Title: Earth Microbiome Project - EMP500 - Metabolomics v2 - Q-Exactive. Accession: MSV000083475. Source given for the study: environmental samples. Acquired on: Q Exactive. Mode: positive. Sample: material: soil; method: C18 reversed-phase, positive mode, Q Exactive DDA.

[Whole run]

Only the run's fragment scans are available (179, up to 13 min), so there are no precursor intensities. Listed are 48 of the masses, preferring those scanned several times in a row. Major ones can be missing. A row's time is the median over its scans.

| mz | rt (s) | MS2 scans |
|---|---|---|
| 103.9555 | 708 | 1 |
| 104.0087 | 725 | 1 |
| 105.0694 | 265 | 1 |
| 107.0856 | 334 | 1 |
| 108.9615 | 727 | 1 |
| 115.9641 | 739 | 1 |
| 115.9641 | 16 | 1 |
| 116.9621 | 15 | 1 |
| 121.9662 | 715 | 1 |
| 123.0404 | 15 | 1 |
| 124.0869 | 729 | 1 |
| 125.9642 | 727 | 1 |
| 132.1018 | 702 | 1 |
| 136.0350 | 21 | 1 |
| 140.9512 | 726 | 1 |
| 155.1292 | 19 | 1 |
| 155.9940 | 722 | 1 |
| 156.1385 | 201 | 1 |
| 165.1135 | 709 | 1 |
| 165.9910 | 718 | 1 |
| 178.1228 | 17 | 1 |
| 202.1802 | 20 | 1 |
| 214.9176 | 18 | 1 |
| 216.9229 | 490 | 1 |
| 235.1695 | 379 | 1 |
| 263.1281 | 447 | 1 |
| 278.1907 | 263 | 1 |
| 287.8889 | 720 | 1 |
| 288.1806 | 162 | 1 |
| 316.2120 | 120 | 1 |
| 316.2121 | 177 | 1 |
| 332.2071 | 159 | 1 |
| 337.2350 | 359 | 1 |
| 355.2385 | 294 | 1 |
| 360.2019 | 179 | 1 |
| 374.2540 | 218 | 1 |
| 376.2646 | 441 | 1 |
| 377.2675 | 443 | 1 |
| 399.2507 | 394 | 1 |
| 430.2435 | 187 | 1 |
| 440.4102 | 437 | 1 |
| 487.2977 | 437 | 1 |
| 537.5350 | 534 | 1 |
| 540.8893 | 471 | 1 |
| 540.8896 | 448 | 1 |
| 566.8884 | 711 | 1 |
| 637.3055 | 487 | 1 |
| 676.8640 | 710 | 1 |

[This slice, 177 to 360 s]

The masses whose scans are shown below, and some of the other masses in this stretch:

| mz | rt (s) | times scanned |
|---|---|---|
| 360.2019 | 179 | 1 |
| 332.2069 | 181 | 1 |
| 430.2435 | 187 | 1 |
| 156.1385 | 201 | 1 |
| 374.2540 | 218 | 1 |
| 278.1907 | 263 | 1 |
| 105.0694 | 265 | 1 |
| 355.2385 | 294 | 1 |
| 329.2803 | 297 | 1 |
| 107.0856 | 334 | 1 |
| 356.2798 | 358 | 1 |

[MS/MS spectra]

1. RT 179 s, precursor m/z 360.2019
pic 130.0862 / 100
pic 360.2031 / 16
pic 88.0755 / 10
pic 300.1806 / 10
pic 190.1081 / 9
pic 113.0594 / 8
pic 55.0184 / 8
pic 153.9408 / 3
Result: Best ion formula, uncertain: C17H30NO7+. (p = 0.51).
Peaks: 55.0184 C3H3O+ | 88.0755 C4H10NO+ | 113.0594 C6H9O2+ | 130.0862 C6H12NO2+ | 190.1081 C8H16NO4+ | 300.1806 C15H26NO5+ | 360.2031 C17H30NO7+ precursor

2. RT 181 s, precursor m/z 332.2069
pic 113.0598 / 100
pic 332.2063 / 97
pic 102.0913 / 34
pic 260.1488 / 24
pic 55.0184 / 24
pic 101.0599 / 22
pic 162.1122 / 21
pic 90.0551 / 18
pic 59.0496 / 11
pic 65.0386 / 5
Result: The ion is best explained as C16H30NO6+.
Peaks: 55.0184 C3H3O+ | 59.0496 C3H7O+ | 65.0386 C5H5+ | 90.0551 C3H8NO2+ | 101.0599 C5H9O2+ | 102.0913 C5H12NO+ | 113.0598 C6H9O2+ | 162.1122 C7H16NO3+ | 260.1488 C12H22NO5+ | 332.2063 C16H30NO6+ precursor

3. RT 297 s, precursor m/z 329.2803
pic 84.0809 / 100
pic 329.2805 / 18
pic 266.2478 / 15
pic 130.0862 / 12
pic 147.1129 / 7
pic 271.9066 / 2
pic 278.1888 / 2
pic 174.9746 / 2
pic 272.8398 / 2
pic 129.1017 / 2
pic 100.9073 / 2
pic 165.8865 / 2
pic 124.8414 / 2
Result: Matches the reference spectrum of Lauroyl Lysine. Formula C18H36N2O3, ion [M+H]+, structure CCCCCCCCCCCC(=O)NCCCCC(N)C(=O)O. The spectrum does not place double bonds or branches. (Carboxylic acids and derivatives).
Peaks: 84.0809 C5H10N+ | 129.1017 C6H13N2O+ | 130.0862 C6H12NO2+ | 147.1129 C6H15N2O2+ | 266.2478 C17H32NO+ | 329.2805 C18H37N2O3+ precursor

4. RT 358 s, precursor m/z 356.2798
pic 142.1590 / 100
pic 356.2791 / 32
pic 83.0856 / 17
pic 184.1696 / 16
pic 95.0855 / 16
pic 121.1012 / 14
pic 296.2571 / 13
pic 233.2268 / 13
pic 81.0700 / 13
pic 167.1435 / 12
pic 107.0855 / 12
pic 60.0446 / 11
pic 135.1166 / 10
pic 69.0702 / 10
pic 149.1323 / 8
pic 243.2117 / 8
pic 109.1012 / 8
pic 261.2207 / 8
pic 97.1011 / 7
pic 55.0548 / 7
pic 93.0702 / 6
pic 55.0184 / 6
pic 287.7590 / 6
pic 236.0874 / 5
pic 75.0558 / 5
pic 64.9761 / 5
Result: The ion is C20H38NO4+. (p = 1.00).
Peaks: 55.0184 C3H3O+ | 55.0548 C4H7+ | 60.0446 C2H6NO+ | 69.0702 C5H9+ | 81.0700 C6H9+ | 83.0856 C6H11+ | 93.0702 C7H9+ | 95.0855 C7H11+ | 97.1011 C7H13+ | 107.0855 C8H11+ | 109.1012 C8H13+ | 121.1012 C9H13+ | 135.1166 C10H15+ | 142.1590 C9H20N+ | 149.1323 C11H17+ | 167.1435 C11H19O+ | 184.1696 C11H22NO+ | 233.2268 C17H29+ | 261.2207 C18H29O+ | 356.2791 C20H38NO4+ precursor

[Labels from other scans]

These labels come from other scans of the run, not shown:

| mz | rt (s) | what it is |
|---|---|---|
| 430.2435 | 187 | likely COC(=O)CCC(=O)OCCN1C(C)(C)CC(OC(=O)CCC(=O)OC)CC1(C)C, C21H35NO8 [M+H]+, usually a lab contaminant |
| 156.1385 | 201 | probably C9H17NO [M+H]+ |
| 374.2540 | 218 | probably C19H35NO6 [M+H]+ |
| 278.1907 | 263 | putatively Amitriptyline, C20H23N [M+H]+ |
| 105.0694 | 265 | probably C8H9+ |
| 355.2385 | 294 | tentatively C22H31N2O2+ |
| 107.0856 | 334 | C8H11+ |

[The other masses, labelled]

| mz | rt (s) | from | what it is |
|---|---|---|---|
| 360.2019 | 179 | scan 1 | tentatively C17H30NO7+ |
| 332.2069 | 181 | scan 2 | C16H30NO6+ |
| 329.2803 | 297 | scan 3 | putatively Lauroyl Lysine or an isomer, C18H36N2O3 [M+H]+ |
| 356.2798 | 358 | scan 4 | C20H38NO4+ |